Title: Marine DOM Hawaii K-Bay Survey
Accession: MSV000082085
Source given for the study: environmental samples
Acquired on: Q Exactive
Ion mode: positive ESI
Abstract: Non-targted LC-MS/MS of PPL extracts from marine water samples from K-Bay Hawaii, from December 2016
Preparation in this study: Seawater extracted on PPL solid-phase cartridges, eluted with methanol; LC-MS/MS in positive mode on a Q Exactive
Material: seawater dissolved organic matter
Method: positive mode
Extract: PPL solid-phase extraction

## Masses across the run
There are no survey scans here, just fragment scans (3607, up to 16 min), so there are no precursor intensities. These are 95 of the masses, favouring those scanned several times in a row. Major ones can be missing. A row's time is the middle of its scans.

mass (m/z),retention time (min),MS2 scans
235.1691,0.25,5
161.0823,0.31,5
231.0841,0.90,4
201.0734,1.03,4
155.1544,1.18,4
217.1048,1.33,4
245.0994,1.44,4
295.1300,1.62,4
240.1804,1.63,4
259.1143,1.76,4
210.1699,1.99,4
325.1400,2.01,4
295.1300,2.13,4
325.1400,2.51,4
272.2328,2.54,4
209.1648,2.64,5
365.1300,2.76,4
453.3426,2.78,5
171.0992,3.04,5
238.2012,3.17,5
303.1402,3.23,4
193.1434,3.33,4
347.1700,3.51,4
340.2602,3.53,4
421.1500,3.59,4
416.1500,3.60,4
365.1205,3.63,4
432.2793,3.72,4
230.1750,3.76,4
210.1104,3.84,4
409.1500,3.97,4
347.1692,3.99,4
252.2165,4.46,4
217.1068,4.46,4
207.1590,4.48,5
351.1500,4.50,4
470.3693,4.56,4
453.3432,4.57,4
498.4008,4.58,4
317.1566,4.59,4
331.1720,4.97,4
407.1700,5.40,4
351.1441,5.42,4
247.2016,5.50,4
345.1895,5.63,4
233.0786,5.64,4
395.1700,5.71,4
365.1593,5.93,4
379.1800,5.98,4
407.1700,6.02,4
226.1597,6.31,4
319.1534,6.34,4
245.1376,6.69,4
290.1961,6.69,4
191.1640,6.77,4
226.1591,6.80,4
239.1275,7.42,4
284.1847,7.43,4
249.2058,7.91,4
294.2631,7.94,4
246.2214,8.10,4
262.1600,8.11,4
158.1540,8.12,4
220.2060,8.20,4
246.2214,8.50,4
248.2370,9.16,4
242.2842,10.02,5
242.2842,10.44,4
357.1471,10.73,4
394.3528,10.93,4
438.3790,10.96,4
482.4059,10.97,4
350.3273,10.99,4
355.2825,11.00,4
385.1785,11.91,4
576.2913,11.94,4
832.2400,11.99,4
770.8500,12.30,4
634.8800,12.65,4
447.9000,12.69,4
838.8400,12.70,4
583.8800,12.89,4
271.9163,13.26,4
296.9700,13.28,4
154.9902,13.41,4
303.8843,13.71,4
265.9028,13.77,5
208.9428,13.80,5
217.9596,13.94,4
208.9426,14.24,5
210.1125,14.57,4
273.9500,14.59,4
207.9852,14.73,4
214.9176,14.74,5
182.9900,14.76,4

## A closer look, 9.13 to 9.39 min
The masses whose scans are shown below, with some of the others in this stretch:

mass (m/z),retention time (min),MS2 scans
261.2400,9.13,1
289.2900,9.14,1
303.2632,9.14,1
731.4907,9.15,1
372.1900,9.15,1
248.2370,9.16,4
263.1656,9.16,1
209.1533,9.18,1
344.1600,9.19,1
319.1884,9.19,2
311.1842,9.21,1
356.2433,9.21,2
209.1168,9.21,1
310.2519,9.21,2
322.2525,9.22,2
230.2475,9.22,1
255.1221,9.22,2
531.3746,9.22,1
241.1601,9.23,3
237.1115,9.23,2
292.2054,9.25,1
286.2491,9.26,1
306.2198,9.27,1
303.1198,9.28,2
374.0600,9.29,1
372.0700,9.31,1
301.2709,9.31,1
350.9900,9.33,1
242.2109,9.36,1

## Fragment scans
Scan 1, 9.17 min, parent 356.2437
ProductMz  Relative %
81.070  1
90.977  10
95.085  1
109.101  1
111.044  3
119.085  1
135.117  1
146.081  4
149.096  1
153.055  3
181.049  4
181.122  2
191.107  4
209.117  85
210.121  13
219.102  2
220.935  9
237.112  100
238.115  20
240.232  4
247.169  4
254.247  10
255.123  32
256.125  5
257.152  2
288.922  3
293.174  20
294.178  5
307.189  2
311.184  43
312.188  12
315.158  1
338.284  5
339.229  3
Likely formula C19H30O5 ([M+NH4]+, ion C19H34NO5+).
Annotated peaks:
- m/z 181.049 C9H9O4+
- m/z 209.117 C12H17O3+
- m/z 240.232 C15H30NO+
- m/z 254.247 C16H32NO+
- m/z 255.123 C13H19O5+
- m/z 293.174 C17H25O4+
- m/z 311.184 C17H27O5+

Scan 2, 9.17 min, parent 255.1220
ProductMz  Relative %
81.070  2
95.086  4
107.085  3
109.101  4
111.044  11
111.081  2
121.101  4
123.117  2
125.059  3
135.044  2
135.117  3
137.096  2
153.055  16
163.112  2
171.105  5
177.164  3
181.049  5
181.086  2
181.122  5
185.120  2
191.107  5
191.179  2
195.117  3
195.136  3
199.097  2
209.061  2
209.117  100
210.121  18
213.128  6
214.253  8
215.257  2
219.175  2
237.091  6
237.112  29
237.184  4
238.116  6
Tentative composition C13H19O5+. Possibly formed in the source.
Annotated peaks:
- m/z 109.101 C8H13+
- m/z 111.044 C6H7O2+
- m/z 153.055 C8H9O3+
- m/z 181.049 C9H9O4+
- m/z 181.122 C11H17O2+
- m/z 191.107 C12H15O2+
- m/z 209.117 C12H17O3+
- m/z 237.112 C13H17O4+

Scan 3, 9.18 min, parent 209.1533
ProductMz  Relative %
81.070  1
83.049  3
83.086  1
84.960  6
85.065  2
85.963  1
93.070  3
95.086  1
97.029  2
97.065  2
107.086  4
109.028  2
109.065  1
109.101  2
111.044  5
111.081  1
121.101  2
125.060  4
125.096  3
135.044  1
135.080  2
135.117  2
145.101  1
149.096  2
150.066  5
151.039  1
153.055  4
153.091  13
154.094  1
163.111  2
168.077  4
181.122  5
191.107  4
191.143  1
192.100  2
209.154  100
Likely formula C13H20O2 ([M+H]+, ion C13H21O2+).
Annotated peaks:
- m/z 81.070 C6H9+
- m/z 83.049 C5H7O+
- m/z 83.086 C6H11+
- m/z 85.065 C5H9O+
- m/z 93.070 C7H9+
- m/z 95.086 C7H11+
- m/z 97.029 C5H5O2+
- m/z 97.065 C6H9O+
- m/z 107.086 C8H11+
- m/z 109.028 C6H5O2+
- m/z 109.065 C7H9O+
- m/z 109.101 C8H13+
- m/z 111.044 C6H7O2+
- m/z 111.081 C7H11O+
- m/z 121.101 C9H13+
- m/z 125.060 C7H9O2+
- m/z 125.096 C8H13O+
- m/z 135.080 C9H11O+
- m/z 135.117 C10H15+
- m/z 145.101 C11H13+
- m/z 149.096 C10H13O+
- m/z 153.091 C9H13O2+
- m/z 163.111 C11H15O+
- m/z 181.122 C11H17O2+
- m/z 191.143 C13H19O+
- m/z 209.154 C13H21O2+ (precursor)

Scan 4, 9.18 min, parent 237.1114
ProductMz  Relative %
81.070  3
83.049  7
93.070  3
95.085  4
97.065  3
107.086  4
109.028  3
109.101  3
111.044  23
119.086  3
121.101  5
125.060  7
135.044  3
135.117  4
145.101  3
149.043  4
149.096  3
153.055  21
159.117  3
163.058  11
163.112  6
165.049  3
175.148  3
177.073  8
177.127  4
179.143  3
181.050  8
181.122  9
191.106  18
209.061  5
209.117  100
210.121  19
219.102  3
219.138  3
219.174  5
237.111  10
The ion is C13H17O4+.
Annotated peaks:
- m/z 83.049 C5H7O+
- m/z 107.086 C8H11+
- m/z 111.044 C6H7O2+
- m/z 121.101 C9H13+
- m/z 125.060 C7H9O2+
- m/z 153.055 C8H9O3+
- m/z 163.112 C11H15O+
- m/z 181.050 C9H9O4+
- m/z 181.122 C11H17O2+
- m/z 191.106 C12H15O2+
- m/z 209.117 C12H17O3+
- m/z 237.111 C13H17O4+ (precursor)

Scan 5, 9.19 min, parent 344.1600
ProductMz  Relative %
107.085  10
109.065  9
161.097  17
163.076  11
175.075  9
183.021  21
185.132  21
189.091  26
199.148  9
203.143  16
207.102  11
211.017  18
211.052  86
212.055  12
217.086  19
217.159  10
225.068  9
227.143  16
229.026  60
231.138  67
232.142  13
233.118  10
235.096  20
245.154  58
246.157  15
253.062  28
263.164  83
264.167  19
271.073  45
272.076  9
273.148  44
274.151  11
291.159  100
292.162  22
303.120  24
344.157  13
Small ions: 107.085 C8H11+.

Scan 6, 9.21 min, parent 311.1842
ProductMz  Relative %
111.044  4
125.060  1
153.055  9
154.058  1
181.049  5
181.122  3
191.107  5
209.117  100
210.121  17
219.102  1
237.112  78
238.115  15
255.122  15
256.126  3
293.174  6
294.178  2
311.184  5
Tentative composition C17H27O5+.
Annotated peaks:
- m/z 111.044 C6H7O2+
- m/z 153.055 C8H9O3+
- m/z 181.049 C9H9O4+
- m/z 191.107 C12H15O2+
- m/z 209.117 C12H17O3+
- m/z 237.112 C13H17O4+
- m/z 255.122 C13H19O5+
- m/z 293.174 C17H25O4+
- m/z 311.184 C17H27O5+ (precursor)

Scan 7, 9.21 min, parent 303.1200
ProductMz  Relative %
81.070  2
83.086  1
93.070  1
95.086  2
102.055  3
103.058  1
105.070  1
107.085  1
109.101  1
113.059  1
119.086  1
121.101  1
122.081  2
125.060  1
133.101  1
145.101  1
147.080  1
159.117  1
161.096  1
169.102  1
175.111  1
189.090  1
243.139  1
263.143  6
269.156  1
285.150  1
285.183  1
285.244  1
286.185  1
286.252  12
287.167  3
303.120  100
Likely formula C15H20O5 ([M+Na]+, ion C15H20NaO5+).

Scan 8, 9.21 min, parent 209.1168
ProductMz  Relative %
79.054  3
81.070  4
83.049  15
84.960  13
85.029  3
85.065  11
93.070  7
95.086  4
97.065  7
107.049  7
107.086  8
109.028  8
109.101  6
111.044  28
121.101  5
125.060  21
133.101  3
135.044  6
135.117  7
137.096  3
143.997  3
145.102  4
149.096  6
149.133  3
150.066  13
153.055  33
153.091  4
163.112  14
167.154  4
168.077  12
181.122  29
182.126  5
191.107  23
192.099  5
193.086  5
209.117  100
The ion is C12H17O3+.
Annotated peaks:
- m/z 79.054 C6H7+
- m/z 81.070 C6H9+
- m/z 83.049 C5H7O+
- m/z 85.029 C4H5O2+
- m/z 85.065 C5H9O+
- m/z 93.070 C7H9+
- m/z 95.086 C7H11+
- m/z 97.065 C6H9O+
- m/z 107.049 C7H7O+
- m/z 107.086 C8H11+
- m/z 109.028 C6H5O2+
- m/z 109.101 C8H13+
- m/z 111.044 C6H7O2+
- m/z 121.101 C9H13+
- m/z 125.060 C7H9O2+
- m/z 133.101 C10H13+
- m/z 135.044 C8H7O2+
- m/z 135.117 C10H15+
- m/z 137.096 C9H13O+
- m/z 145.102 C11H13+
- m/z 149.096 C10H13O+
- m/z 153.055 C8H9O3+
- m/z 153.091 C9H13O2+
- m/z 163.112 C11H15O+
- m/z 168.077 C9H12O3+•
- m/z 181.122 C11H17O2+
- m/z 191.107 C12H15O2+
- m/z 193.086 C11H13O3+
- m/z 209.117 C12H17O3+ (precursor)

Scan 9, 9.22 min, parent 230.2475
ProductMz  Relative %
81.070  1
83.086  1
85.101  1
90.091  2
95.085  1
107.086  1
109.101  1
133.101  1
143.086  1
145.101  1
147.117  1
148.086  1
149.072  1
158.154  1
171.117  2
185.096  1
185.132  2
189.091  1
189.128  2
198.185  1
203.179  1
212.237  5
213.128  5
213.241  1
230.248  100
Likely formula C14H31NO ([M+H]+, ion C14H32NO+).

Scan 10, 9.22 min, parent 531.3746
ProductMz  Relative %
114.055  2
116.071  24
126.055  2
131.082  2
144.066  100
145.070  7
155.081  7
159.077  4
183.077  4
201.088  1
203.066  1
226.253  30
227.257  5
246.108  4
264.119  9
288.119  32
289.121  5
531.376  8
Small ions: 144.066 C6H10NO3+, 116.071 C5H10NO2+. Candidate ion formulas, none certain: C26H51N4O7+, score 0.18.

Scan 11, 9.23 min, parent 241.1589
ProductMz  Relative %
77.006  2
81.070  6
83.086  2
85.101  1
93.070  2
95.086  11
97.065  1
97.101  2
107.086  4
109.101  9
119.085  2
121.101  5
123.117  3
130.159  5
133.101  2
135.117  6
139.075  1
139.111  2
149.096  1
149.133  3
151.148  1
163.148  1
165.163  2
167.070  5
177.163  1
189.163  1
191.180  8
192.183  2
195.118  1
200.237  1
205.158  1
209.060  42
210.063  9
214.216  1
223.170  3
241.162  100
Small ions: 149.133 C11H17+, 135.117 C10H15+, 130.159 C8H20N+, 123.117 C9H15+, 121.101 C9H13+, 109.101 C8H13+, 107.086 C8H11+, 95.086 C7H11+, 93.070 C7H9+, 83.086 C6H11+, 81.070 C6H9+.

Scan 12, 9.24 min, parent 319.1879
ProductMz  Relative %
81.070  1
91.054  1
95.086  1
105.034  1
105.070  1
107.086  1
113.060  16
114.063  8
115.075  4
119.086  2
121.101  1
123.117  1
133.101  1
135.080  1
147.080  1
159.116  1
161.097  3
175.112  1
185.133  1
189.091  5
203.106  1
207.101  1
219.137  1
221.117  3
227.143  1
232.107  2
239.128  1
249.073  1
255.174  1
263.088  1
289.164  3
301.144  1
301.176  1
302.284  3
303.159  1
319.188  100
Tentative composition C17H28NaO4+.
Annotated peaks:
- m/z 81.070 C6H9+
- m/z 91.054 C7H7+
- m/z 95.086 C7H11+
- m/z 105.034 C7H5O+
- m/z 105.070 C8H9+
- m/z 107.086 C8H11+
- m/z 113.060 C6H9O2+
- m/z 115.075 C6H11O2+
- m/z 119.086 C9H11+
- m/z 121.101 C9H13+
- m/z 133.101 C10H13+
- m/z 135.080 C9H11O+
- m/z 147.080 C10H11O+
- m/z 159.116 C12H15+
- m/z 161.097 C11H13O+
- m/z 185.133 C14H17+
- m/z 207.101 C12H15O3+
- m/z 219.137 C14H19O2+
- m/z 221.117 C13H17O3+
- m/z 301.176 C17H26NaO3+
- m/z 319.188 C17H28NaO4+ (precursor)

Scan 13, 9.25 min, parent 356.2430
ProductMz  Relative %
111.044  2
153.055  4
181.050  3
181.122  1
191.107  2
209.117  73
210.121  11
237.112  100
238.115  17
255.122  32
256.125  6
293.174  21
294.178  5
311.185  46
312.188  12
Likely formula C19H30O5 ([M+NH4]+, ion C19H34NO5+).
Annotated peaks:
- m/z 209.117 C12H17O3+
- m/z 255.122 C13H19O5+
- m/z 293.174 C17H25O4+
- m/z 311.185 C17H27O5+

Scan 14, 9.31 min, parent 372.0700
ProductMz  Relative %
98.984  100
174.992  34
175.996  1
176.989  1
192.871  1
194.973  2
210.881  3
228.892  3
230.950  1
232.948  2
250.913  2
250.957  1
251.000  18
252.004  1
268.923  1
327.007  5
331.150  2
No confident match or formula.

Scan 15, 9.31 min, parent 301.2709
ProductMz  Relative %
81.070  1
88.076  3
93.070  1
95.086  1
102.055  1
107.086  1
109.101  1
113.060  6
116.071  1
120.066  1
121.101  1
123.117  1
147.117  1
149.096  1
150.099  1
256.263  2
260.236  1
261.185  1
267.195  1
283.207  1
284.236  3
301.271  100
Small ions: 95.086 C7H11+, 93.070 C7H9+, 88.076 C4H10NO+, 81.070 C6H9+.

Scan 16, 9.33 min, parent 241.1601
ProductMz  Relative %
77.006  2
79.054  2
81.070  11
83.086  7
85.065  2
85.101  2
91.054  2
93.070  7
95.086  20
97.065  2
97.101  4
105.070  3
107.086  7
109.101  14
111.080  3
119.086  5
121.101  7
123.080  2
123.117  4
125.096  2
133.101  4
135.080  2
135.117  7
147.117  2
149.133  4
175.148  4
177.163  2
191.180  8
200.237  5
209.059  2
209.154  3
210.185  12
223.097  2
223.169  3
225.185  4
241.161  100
Likely formula C14H24OS ([M+H]+, ion C14H25OS+).
Annotated peaks:
- m/z 77.006 C2H5OS+
- m/z 79.054 C6H7+
- m/z 81.070 C6H9+
- m/z 83.086 C6H11+
- m/z 85.065 C5H9O+
- m/z 85.101 C6H13+
- m/z 91.054 C7H7+
- m/z 93.070 C7H9+
- m/z 95.086 C7H11+
- m/z 97.065 C6H9O+
- m/z 97.101 C7H13+
- m/z 105.070 C8H9+
- m/z 107.086 C8H11+
- m/z 109.101 C8H13+
- m/z 111.080 C7H11O+
- m/z 119.086 C9H11+
- m/z 121.101 C9H13+
- m/z 123.080 C8H11O+
- m/z 123.117 C9H15+
- m/z 125.096 C8H13O+
- m/z 133.101 C10H13+
- m/z 135.080 C9H11O+
- m/z 135.117 C10H15+
- m/z 147.117 C11H15+
- m/z 149.133 C11H17+
- m/z 175.148 C13H19+
- m/z 177.163 C13H21+
- m/z 191.180 C14H23+
- m/z 241.161 C14H25OS+ (precursor)

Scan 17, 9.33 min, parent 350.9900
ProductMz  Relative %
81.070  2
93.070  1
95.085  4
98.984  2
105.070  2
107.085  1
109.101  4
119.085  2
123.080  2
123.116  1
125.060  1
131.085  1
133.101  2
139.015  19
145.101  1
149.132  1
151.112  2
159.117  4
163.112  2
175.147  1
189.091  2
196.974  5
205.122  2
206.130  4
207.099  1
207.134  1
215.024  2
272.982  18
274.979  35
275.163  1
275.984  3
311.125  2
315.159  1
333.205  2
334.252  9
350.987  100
Small ions: 133.101 C10H13+, 119.085 C9H11+, 109.101 C8H13+, 95.085 C7H11+, 81.070 C6H9+.

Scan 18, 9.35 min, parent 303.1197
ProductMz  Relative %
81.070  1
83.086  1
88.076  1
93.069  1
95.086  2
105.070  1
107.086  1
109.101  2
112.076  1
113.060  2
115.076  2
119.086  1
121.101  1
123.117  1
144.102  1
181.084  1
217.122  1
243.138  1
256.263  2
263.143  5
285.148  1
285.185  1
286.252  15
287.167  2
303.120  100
Likely formula C15H20O5 ([M+Na]+, ion C15H20NaO5+).

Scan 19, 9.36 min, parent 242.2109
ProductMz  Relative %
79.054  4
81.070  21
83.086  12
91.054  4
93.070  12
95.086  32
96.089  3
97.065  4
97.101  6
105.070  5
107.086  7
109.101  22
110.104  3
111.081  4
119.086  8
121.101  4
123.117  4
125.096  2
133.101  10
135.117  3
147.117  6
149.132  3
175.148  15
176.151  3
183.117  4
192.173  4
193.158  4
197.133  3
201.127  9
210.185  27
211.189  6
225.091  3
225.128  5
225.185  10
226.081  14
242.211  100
[M+H]+ of C14H27NO2; a weak lead is methyl (Z)-13-aminotridec-8-enoate, COC(=O)CCCCCCC=CCCCCN or something close to it.
Annotated peaks:
- m/z 79.054 C6H7+
- m/z 81.070 C6H9+
- m/z 83.086 C6H11+
- m/z 91.054 C7H7+
- m/z 93.070 C7H9+
- m/z 95.086 C7H11+
- m/z 97.065 C6H9O+
- m/z 97.101 C7H13+
- m/z 105.070 C8H9+
- m/z 107.086 C8H11+
- m/z 109.101 C8H13+
- m/z 111.081 C7H11O+
- m/z 119.086 C9H11+
- m/z 121.101 C9H13+
- m/z 123.117 C9H15+
- m/z 125.096 C8H13O+
- m/z 133.101 C10H13+
- m/z 147.117 C11H15+
- m/z 149.132 C11H17+
- m/z 175.148 C13H19+
- m/z 193.158 C13H21O+
- m/z 210.185 C13H24NO+
- m/z 225.185 C14H25O2+
- m/z 242.211 C14H28NO2+ (precursor)

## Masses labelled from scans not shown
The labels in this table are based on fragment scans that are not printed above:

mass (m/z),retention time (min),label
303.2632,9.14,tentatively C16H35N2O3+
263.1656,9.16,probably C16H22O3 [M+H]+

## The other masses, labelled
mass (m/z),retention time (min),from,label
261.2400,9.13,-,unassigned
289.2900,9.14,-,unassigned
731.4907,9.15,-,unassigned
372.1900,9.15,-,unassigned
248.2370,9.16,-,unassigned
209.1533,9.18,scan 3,probably C13H20O2 [M+H]+
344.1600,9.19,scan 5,unassigned
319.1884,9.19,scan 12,tentatively C17H28NaO4+
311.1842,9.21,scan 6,tentatively C17H27O5+
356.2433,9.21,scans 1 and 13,probably C19H30O5 [M+NH4]+
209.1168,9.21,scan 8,C12H17O3+
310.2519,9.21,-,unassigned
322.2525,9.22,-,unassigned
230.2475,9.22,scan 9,probably C14H31NO [M+H]+
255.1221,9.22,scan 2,tentatively C13H19O5+
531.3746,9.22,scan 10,unassigned
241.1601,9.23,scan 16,probably C14H24OS [M+H]+
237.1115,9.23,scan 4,C13H17O4+
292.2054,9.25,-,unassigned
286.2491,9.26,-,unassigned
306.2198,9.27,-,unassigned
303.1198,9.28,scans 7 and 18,probably C15H20O5 [M+Na]+
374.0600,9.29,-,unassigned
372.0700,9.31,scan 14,unassigned
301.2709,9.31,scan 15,unassigned
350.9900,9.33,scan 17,unassigned
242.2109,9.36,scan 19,"tentatively methyl (Z)-13-aminotridec-8-enoate or an isomer, C14H27NO2 [M+H]+"